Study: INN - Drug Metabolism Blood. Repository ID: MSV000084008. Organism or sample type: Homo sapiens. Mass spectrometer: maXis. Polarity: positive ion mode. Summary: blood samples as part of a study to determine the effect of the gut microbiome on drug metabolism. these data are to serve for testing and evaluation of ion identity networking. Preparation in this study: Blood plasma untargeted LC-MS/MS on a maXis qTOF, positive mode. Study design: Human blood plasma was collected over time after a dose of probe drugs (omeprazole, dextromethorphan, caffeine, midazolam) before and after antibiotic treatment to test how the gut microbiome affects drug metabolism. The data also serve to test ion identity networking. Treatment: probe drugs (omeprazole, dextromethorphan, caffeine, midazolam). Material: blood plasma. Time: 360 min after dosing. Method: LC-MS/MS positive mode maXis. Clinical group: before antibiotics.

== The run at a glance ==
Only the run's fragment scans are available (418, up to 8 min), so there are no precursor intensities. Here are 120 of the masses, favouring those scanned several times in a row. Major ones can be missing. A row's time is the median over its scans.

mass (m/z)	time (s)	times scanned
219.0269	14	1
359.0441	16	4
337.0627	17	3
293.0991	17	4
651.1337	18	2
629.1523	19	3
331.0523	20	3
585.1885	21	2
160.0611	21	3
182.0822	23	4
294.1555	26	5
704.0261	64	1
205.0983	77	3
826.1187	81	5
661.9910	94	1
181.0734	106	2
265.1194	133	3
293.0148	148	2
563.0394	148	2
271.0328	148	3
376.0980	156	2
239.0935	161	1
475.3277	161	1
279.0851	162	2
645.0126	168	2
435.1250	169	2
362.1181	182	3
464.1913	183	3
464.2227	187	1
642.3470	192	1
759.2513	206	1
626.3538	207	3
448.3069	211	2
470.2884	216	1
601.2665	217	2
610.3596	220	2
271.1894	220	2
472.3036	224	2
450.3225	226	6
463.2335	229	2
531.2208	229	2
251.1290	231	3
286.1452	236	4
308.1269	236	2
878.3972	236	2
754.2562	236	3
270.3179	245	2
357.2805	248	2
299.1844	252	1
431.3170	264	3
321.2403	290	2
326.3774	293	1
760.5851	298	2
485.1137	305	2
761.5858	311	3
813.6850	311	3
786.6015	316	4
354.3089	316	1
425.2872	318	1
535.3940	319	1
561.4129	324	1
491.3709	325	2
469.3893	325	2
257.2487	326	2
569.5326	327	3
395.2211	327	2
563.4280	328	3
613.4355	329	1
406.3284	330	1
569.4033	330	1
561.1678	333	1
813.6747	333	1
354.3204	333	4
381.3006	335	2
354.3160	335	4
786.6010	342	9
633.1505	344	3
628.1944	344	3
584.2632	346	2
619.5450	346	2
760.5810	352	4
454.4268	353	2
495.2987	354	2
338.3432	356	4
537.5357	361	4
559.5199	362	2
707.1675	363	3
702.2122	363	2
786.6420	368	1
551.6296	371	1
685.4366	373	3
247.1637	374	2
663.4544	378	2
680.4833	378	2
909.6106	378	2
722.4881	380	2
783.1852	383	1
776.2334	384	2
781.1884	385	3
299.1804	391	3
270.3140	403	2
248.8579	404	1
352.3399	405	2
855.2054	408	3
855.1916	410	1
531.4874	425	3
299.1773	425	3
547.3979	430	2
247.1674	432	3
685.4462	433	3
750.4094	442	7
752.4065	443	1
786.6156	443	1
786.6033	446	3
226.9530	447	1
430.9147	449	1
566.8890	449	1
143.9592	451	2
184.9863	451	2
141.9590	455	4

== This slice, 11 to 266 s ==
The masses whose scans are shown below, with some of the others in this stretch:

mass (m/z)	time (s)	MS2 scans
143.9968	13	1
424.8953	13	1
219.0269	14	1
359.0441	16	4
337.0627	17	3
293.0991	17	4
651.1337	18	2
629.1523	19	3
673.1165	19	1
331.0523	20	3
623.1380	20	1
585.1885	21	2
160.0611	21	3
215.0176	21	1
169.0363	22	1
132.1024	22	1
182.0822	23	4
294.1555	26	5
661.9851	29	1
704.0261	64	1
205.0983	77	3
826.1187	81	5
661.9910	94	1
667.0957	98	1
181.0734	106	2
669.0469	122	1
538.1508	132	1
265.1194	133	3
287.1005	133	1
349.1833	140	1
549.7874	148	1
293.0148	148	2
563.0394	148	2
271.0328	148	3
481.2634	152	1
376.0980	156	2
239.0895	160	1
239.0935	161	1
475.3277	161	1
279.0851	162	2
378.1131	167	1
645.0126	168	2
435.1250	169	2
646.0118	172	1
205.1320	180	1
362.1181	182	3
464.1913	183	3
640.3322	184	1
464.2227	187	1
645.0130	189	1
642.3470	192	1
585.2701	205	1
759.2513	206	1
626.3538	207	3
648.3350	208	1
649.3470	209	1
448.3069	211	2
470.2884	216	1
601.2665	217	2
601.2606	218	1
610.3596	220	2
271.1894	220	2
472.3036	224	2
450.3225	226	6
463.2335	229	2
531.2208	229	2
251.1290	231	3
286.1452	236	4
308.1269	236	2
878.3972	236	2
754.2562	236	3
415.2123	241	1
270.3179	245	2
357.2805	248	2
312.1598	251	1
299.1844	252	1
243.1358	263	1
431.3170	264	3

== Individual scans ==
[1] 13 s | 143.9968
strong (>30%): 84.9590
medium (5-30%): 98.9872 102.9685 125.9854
Reads as inorganic or metal-containing ion.

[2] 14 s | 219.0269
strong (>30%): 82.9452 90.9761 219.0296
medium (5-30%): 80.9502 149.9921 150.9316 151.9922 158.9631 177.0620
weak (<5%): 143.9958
Reads as inorganic or metal-containing ion.

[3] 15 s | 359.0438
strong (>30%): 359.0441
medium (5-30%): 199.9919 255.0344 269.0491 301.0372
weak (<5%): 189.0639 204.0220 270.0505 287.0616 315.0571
Ranked ion formulas (unconfirmed): C15H11N4O5S+, score 0.14.

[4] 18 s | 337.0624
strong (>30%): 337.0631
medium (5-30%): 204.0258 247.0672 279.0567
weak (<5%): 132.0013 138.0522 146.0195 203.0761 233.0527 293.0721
[2M+H]+ of C5H4N4O3; best candidate, uncertain: Uric acid, O=c1[nH]c(=O)c2[nH]c(O)nc2[nH]1. Another ion of the same compound would help confirm this.
Fragment ions:
- 337.0631 = precursor
- 293.0721 = C9H9N8O4+ (CO2 lost)
- 279.0567 = C8H7N8O4+ (C2H2O2 lost)
- 247.0672 = C8H7N8O2+ (C2H2O4 lost)

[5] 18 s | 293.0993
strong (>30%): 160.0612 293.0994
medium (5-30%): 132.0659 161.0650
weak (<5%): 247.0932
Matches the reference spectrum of EDTA. Formula C10H16N2O8, ion [M+H]+, structure O=C(O)CN(CCN(CC(=O)O)CC(=O)O)CC(=O)O. A positional isomer or stereoisomer could give the same spectrum.
Fragment ions:
- 293.0994 = precursor
- 247.0932 = C9H15N2O6+ (CH2O2 lost)
- 160.0612 = C6H10NO4+
- 132.0659 = C5H10NO3+

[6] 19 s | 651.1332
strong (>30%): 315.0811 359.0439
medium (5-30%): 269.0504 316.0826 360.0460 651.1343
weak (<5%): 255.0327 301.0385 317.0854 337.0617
Ranked ion formulas (unconfirmed): C32H27O15+, score 0.44.

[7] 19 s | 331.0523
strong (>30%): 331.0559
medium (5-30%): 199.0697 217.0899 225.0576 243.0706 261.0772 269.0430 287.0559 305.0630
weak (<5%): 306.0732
Ion formula probably C10H16KN2O8+. Another ion of the same compound would help confirm this.

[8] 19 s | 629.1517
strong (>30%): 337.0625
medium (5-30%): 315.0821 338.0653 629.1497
Ranked ion formulas (unconfirmed): C30H29O15+, score 0.38.

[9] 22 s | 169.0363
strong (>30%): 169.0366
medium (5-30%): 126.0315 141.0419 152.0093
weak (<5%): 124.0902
[M+H]+ of C5H4N4O3, probably Uric acid, O=c1[nH]c(=O)c2[nH]c(O)nc2[nH]1.
Candidates for C5H4N4O3 [M+H]+, with the chance of each:
- Uric acid, O=c1[nH]c(=O)c2[nH]c(O)nc2[nH]1 (0.87)
- 2,4-dihydro-1H-pyrazolo[4,3-d]pyrimidine-3,5,7-trione, O=c1[nH]c(=O)c2[nH][nH]c(=O)c2[nH]1 (0.04)
- other (0.09)
Fragment ions:
- 169.0366 = precursor
- 141.0419 = C4H5N4O2+ (CO lost)
- 126.0315 = C4H4N3O2+ (HNCO lost)

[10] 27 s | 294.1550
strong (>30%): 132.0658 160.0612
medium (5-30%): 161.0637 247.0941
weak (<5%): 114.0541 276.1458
Likely formula C12H23NO7 ([M+H]+, ion C12H24NO7+). Likely class: Carboxylic acids and derivatives.
Fragment ions:
- 160.0612 = C6H10NO4+
- 132.0658 = C5H10NO3+
- 114.0541 = C5H8NO2+

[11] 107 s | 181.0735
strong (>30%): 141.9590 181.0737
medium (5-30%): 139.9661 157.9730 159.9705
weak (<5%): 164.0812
Composition C7H9N4O2+; not identified further. This scan alone may not settle the call.

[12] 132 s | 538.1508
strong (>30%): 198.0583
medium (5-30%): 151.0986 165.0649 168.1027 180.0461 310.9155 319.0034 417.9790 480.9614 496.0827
Ion formula probably C23H28N3O10S+.
Fragment ions:
- 319.0034 = C13H7N2O6S+
- 198.0583 = C9H12NO2S+
- 168.1027 = C9H14NO2+
- 165.0649 = C8H9N2O2+

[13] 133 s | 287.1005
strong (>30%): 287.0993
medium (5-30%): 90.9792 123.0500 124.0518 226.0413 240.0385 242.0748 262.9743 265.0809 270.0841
Composition C13H16N2NaO4+; not identified further. This scan alone may not settle the call.

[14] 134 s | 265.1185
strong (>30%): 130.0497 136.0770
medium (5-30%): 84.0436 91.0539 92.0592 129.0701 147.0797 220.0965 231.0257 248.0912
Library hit: Phenylacetylglutamine; C13H16N2O4; [M+H]+; NC(=O)CCC(NC(=O)Cc1ccccc1)C(=O)O.
Fragment ions:
- 248.0912 = C13H14NO4+ (NH3 lost)
- 147.0797 = C10H11O+
- 136.0770 = C8H10NO+
- 130.0497 = C5H8NO3+
- 129.0701 = C10H9+
- 91.0539 = C7H7+ benzyl/tropylium
- 84.0436 = C4H6NO+

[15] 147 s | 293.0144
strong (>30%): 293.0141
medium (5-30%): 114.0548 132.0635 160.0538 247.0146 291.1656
Composition C9H10N4NaO2S2+; not identified further. Another ion of the same compound would help confirm this.

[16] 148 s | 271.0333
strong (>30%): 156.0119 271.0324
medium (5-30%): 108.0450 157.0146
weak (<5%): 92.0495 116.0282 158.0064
Neutral formula C9H10N4O2S2 ([M+H]+); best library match sulfamethizole, SMILES Nc1ccc(S(=O)(=O)Nc2nnc(C)s2)cc1.
Fragment ions:
- 271.0324 = precursor
- 156.0119 = C6H6NO2S+
- 116.0282 = C3H6N3S+
- 108.0450 = C6H6NO+
- 92.0495 = C6H6N+

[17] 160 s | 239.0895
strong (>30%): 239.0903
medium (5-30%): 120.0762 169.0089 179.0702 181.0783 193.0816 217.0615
Composition C12H15O5+; not identified further. This scan alone may not settle the call.

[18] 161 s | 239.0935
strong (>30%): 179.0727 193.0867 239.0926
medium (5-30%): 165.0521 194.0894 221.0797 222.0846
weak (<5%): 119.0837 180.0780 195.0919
Likely formula C12H14O5 ([M+H]+, ion C12H15O5+). This scan alone may not settle the call.
Candidates for C12H14O5 [M+H]+, with the chance of each:
- 3-carboxy-4-methyl-5-propylene-2-furanpropanoic acid, CC=Cc1oc(CCC(=O)O)c(C(=O)O)c1C (0.32)
- 3,4-dimethyl-5-carboxyethyl-2-furanacrylic acid, Cc1c(C=CC(=O)O)oc(CCC(=O)O)c1C (0.13)
- CC1=CC(=O)C(CC(=O)O)(CC(=O)O)C(C)=C1 (0.03)
- CC1=CC=C(C)C(CC(=O)O)(CC(=O)O)C1=O (0.03)
- other (0.49)
Fragment ions:
- 239.0926 = precursor
- 221.0797 = C12H13O4+ (H2O lost)
- 193.0867 = C11H13O3+ (CH2O2 lost)

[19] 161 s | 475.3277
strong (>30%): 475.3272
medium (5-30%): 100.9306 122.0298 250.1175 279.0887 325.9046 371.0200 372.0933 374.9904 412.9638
Composition C24H44N4NaO4+; not identified further. Another ion of the same compound would help confirm this.

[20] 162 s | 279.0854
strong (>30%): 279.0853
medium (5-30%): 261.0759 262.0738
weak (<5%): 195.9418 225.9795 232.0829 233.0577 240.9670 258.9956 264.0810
Ion formula probably C12H16NaO6+. This scan alone may not settle the call.

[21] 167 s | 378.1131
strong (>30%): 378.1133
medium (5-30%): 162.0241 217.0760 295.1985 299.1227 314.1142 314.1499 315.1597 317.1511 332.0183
Likely formula C17H19N3O5S ([M+H]+, ion C17H20N3O5S+). This scan alone may not settle the call.
Candidates for C17H19N3O5S [M+H]+, with the chance of each:
- COc1ccc2nc(S(=O)(=O)Cc3ncc(CO)c(OC)c3C)[nH]c2c1 (0.08)
- COc1ccc2nc(S(=O)Cc3ncc(CO)c(OC)c3CO)[nH]c2c1 (in silico) (0.04)
- COc1ccc2nc(S(=O)Cc3c(CO)c(OC)c(C)c[n+]3[O-])[nH]c2c1 (in silico) (0.04)
- COc1ccc2nc(S(=O)Cc3c(C)c(OC)c(CO)c[n+]3[O-])[nH]c2c1 (in silico) (0.03)
- other (0.81)
Fragment ions:
- 378.1133 = precursor
- 314.1499 = C17H20N3O3+ (O2S lost)
- 217.0760 = C15H9N2+

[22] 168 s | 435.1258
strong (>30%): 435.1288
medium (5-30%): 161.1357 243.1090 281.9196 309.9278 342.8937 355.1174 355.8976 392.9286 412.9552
Ion formula probably C19H24NaO10+. This scan alone may not settle the call.

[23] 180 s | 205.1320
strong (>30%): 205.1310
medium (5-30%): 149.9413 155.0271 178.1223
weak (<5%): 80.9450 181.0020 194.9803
Composition C10H18N2NaO+; not identified further. This scan alone may not settle the call.

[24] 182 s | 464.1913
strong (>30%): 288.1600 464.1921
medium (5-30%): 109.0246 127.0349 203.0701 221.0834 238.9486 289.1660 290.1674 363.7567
Likely formula C23H29NO9 ([M+H]+, ion C23H30NO9+). Likely class: Organooxygen compounds. This scan alone may not settle the call.
Candidates for C23H29NO9 [M+H]+, with the chance of each:
- COc1cc(C=CC=CC(=O)N2CCCCC2)ccc1OC1OC(C(=O)O)C(O)C(O)C1O (in silico) (0.18)
- other (0.82)
Fragment ions:
- 464.1921 = precursor
- 288.1600 = C17H22NO3+
- 203.0701 = C12H11O3+

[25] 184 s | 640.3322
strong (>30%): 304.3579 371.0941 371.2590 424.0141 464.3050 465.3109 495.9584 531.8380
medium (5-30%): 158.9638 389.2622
Ion formula probably C32H50NO12+.

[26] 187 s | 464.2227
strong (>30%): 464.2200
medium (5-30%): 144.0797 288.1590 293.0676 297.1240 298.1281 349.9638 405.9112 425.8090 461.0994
No annotation.

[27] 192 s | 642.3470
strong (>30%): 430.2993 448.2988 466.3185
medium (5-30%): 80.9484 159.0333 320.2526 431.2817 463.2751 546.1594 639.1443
Ion formula probably C32H52NO12+. This scan alone may not settle the call.
Candidates for C32H51NO12 [M+H]+, with the chance of each:
- CC(CCC(=O)NCC(=O)O)C1CCC2C3C(O)CC4CC(OC5OC(C(=O)O)C(O)C(O)C5O)CCC4(C)C3CC(O)C12C (0.24)
- CC(CCC(=O)NCC(=O)O)C1CCC2C3CCC4CC(OC5OC(C(=O)O)C(O)C(O)C5O)CC(O)C4(C)C3CC(O)C12C (0.04)
- other (0.72)
Fragment ions:
- 466.3185 = C26H44NO6+
- 431.2817 = C26H39O5+
- 430.2993 = C26H40NO4+

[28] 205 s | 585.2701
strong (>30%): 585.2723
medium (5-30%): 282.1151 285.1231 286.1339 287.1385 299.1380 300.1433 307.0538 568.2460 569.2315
Ion formula probably C33H37N4O6+. Likely class: Tetrapyrroles and derivatives.
Fragment ions:
- 585.2723 = precursor
- 568.2460 = C33H34N3O6+ (NH3 lost)
- 300.1433 = C14H22NO6+
- 286.1339 = C19H16N3+
- 285.1231 = C16H17N2O3+

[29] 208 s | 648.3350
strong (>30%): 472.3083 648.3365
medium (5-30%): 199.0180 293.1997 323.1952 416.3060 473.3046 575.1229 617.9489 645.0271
Ion formula probably C32H51NNaO11+. This scan alone may not settle the call.
Candidates for C32H51NO11 [M+Na]+, with the chance of each:
- CC(CCC(=O)NCC(=O)O)C1CCC2C3CCC4CC(OC5OC(C(=O)O)C(O)C(O)C5O)CCC4(C)C3CC(O)C12C (in silico) (0.06)
- Glycochenodeoxycholic acid 3-glucuronide, CC(CCC(=O)NCC(=O)O)C1CCC2C3C(O)CC4CC(OC5OC(C(=O)O)C(O)C(O)C5O)CCC4(C)C3CCC12C (0.04)
- other (0.90)
Fragment ions:
- 648.3365 = precursor
- 323.1952 = C20H28NaO2+

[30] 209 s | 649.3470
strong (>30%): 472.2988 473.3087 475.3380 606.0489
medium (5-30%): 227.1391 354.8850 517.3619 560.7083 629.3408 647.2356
Ion formula probably C32H51NNaO11+. What was isolated is the M+1 isotope of that ion.

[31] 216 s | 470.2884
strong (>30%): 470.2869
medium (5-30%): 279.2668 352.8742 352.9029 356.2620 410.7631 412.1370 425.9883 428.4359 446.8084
Composition C26H41NNaO5+; not identified further. Another ion of the same compound would help confirm this.

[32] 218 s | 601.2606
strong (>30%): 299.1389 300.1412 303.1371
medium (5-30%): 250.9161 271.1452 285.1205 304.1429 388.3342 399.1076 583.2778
Ion formula probably C33H37N4O7+. This scan alone may not settle the call.
Fragment ions:
- 399.1076 = C22H15N4O4+
- 299.1389 = C17H19N2O3+

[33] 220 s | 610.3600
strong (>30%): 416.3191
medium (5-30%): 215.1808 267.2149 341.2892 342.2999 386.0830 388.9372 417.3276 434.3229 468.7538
Ion formula probably C32H52NO10+.
Candidates for C32H51NO10 [M+H]+, with the chance of each:
- CC(CCC(=O)NCC(=O)O)C1CCC2C3CCC4CC(OC5OC(C(=O)O)C(O)C(O)C5O)CCC4(C)C3CCC12C (0.23)
- other (0.77)
Fragment ions:
- 416.3191 = C26H42NO3+
- 342.2999 = C20H40NO3+
- 215.1808 = C16H23+

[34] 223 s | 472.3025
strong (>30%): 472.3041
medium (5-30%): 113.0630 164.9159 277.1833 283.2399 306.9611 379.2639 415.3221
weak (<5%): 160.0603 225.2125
Composition C26H43NNaO5+; not identified further. Another ion of the same compound would help confirm this.

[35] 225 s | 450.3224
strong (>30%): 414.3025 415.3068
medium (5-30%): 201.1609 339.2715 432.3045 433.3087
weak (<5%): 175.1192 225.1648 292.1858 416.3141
[M+H]+ of C26H43NO5. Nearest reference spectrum Glycoursodeoxycholic acid, CC(CCC(=O)NCC(=O)O)C1CCC2C3C(O)CC4CC(O)CCC4(C)C3CCC12C; the fit is partial, so an isomer is as likely. Alternative with the same formula: Glycohyodeoxycholic acid (CC(CCC(=O)NCC(=O)O)C1CCC2C3CC(O)C4CC(O)CCC4(C)C3CCC12C). Compound class: Lipids and lipid-like molecules / Steroids and steroid derivatives.
Fragment ions:
- 414.3025 = C26H40NO3+ (2 H2O lost)
- 339.2715 = C24H35O+

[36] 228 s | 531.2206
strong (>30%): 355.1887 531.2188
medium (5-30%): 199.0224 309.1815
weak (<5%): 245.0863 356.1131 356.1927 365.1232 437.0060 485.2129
Ion formula probably C26H36NaO10+.
Fragment ions:
- 531.2188 = precursor
- 485.2129 = C25H34NaO8+ (CH2O2 lost)
- 355.1887 = C20H28NaO4+
- 245.0863 = C7H17O9+

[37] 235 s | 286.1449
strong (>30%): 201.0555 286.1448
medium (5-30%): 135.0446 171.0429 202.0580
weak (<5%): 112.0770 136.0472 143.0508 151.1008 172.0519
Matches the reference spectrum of Piperine. Formula C17H19NO3, ion [M+H]+, structure O=C(C=CC=Cc1ccc2c(c1)OCO2)N1CCCCC1.
Fragment ions:
- 286.1448 = precursor
- 201.0555 = C12H9O3+ (C5H11N lost)
- 171.0429 = C11H7O2+
- 143.0508 = C10H7O+
- 135.0446 = C8H7O2+
- 112.0770 = C6H10NO+

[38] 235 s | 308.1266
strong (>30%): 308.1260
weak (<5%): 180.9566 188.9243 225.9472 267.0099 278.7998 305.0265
Appears at about the same time as scan 37, and the two masses fit one molecule, C17H19NO3, as [M+H]+ there and [M+Na]+ here. The ion is then C17H19NNaO3+.

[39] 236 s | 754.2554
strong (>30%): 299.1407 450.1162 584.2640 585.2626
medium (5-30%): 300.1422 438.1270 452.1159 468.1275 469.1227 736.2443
Losses from the precursor: H2O to 736.2443. Ranked ion formulas (unconfirmed): C34H44NO18+, score 0.65; C41H40NO13+, score 0.32. If right, neutral C34H43NO18, [M+H]+. If C34H44NO18+: assigned ions: 736.2443 C34H42NO17+, 585.2626 C32H41O10+, 469.1227 C17H25O15+, 468.1275 C24H22NO9+, 452.1159 C20H22NO11+, 438.1270 C16H24NO13+, 299.1407 C22H19O+.

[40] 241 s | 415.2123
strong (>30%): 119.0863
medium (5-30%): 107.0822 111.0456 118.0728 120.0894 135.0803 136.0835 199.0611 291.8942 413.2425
[M+Na]+ of C22H32O6; a weak lead is CC(=O)OCC(=CC(=O)O)CCC1C(C=O)=CC(O)C2C(C)(C)CCCC12C or something close to it. Likely class: Prenol lipids.
Candidates for C22H32O6 [M+Na]+, with the chance of each:
- CC(=O)OCC(=CC(=O)O)CCC1C(C=O)=CC(O)C2C(C)(C)CCCC12C (0.47)
- other (0.53)
Fragment ions:
- 199.0611 = C9H11O5+
- 135.0803 = C9H11O+
- 119.0863 = C9H11+
- 111.0456 = C6H7O2+

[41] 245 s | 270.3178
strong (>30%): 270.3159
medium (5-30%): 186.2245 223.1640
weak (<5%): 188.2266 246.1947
Ion formula probably C18H40N+.

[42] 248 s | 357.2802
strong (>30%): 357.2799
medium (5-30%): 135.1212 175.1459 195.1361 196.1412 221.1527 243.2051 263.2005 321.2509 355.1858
Ion formula probably C24H37O2+.

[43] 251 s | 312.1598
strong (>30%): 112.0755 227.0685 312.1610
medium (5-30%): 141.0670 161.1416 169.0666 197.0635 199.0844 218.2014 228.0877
Ion formula probably C19H22NO3+.
Candidates for C19H21NO3 [M+H]+, with the chance of each:
- Piperettine, O=C(C=CC=CC=Cc1ccc2c(c1)OCO2)N1CCCCC1 (0.39)
- other (0.61)
Fragment ions:
- 312.1610 = precursor
- 227.0685 = C14H11O3+ (C5H11N lost)
- 169.0666 = C12H9O+
- 112.0755 = C6H10NO+

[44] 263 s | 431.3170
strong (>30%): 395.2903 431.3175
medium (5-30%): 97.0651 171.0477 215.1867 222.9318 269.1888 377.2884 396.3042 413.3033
Ion formula probably C27H43O4+.

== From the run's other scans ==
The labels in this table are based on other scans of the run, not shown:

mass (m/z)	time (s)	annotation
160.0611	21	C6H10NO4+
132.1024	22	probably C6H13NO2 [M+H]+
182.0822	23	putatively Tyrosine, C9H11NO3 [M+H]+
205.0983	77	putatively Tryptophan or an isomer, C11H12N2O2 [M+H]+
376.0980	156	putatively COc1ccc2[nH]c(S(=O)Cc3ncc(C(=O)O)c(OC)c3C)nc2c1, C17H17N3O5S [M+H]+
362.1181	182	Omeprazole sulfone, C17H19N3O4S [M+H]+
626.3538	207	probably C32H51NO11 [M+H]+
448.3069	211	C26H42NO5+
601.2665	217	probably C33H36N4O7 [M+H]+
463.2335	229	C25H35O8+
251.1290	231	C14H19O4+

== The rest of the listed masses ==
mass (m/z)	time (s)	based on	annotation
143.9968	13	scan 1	probably an inorganic or metal-containing ion
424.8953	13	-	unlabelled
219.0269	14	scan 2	probably an inorganic or metal-containing ion
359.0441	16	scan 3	unlabelled
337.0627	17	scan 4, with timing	tentatively Uric acid, C5H4N4O3 [2M+H]+, though it may just be [M+2Na-H]+ of the molecule that gives 293.0991 (putatively EDTA), usually a lab contaminant
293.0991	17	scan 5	putatively EDTA, C10H16N2O8 [M+H]+, usually a lab contaminant
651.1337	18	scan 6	unlabelled
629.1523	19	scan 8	unlabelled
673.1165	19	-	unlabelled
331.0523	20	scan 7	tentatively C10H16KN2O8+
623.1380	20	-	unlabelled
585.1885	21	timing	probably [2M+H]+ of the molecule that gives 293.0991 (putatively EDTA), usually a lab contaminant
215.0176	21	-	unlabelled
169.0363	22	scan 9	likely Uric acid, C5H4N4O3 [M+H]+
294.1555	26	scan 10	probably C12H23NO7 [M+H]+
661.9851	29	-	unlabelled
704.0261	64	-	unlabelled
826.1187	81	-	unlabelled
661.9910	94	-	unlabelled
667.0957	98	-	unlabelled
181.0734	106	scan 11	probably C7H9N4O2+
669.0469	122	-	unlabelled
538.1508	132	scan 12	tentatively C23H28N3O10S+
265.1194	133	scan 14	putatively Phenylacetylglutamine, C13H16N2O4 [M+H]+
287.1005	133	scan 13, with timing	probably [M+Na]+ of the molecule that gives 265.1194 (putatively Phenylacetylglutamine)
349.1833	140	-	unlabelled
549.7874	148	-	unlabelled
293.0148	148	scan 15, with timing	probably [M+Na]+ of the molecule that gives 271.0328 (putatively sulfamethizole), often an added standard
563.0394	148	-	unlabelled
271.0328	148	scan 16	putatively sulfamethizole, C9H10N4O2S2 [M+H]+, often an added standard
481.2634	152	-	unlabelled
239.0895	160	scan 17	probably C12H15O5+
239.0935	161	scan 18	probably C12H14O5 [M+H]+
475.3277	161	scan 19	probably C24H44N4NaO4+
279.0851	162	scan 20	tentatively C12H16NaO6+
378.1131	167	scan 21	probably C17H19N3O5S [M+H]+
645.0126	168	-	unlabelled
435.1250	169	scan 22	tentatively C19H24NaO10+
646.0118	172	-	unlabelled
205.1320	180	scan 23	probably C10H18N2NaO+
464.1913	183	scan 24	probably C23H29NO9 [M+H]+
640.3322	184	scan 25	tentatively C32H50NO12+
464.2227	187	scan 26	unlabelled
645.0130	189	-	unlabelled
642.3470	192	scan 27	tentatively C32H52NO12+
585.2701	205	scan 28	tentatively C33H37N4O6+
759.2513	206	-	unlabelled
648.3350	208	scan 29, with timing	probably [M+Na]+ of the molecule that gives 626.3538 (C32H51NO11)
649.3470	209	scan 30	perhaps an isotope peak of C32H51NNaO11+
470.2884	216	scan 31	probably C26H41NNaO5+
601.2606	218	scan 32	tentatively C33H37N4O7+
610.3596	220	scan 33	tentatively C32H52NO10+
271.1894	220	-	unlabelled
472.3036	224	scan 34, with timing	probably [M+Na]+ of the molecule that gives 450.3225 (tentatively Glycoursodeoxycholic acid or an isomer)
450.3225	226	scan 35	tentatively Glycoursodeoxycholic acid or an isomer, C26H43NO5 [M+H]+
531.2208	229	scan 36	tentatively C26H36NaO10+
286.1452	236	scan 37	putatively Piperine, C17H19NO3 [M+H]+
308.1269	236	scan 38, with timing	probably [M+Na]+ of the molecule that gives 286.1452 (putatively Piperine)
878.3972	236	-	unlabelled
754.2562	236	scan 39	unlabelled
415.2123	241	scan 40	tentatively CC(=O)OCC(=CC(=O)O)CCC1C(C=O)=CC(O)C2C(C)(C)CCCC12C or an isomer, C22H32O6 [M+Na]+
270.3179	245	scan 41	tentatively C18H40N+
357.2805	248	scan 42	tentatively C24H37O2+
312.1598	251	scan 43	tentatively C19H22NO3+
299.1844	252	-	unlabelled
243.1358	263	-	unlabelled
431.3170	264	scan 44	tentatively C27H43O4+

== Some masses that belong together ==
- At 17 s, 2 masses probably come from one molecule, putatively EDTA (C10H16N2O8), usually a lab contaminant: 293.0991 [M+H]+ and 585.1885 [2M+H]+.
- At 133 s, 2 masses probably come from one molecule, putatively Phenylacetylglutamine (C13H16N2O4): 265.1194 [M+H]+ and 287.1005 [M+Na]+.
- At 148 s, 2 masses probably come from one molecule, putatively sulfamethizole (C9H10N4O2S2), often an added standard: 271.0328 [M+H]+ and 293.0148 [M+Na]+.
- At 207 s, 2 masses probably come from one molecule, C32H51NO11: 626.3538 [M+H]+ and 648.3350 [M+Na]+.
- At 226 s, 2 masses probably come from one molecule, tentatively Glycoursodeoxycholic acid or an isomer (C26H43NO5): 450.3225 [M+H]+ and 472.3036 [M+Na]+.
- At 236 s, 2 masses probably come from one molecule, putatively Piperine (C17H19NO3): 286.1452 [M+H]+ and 308.1269 [M+Na]+.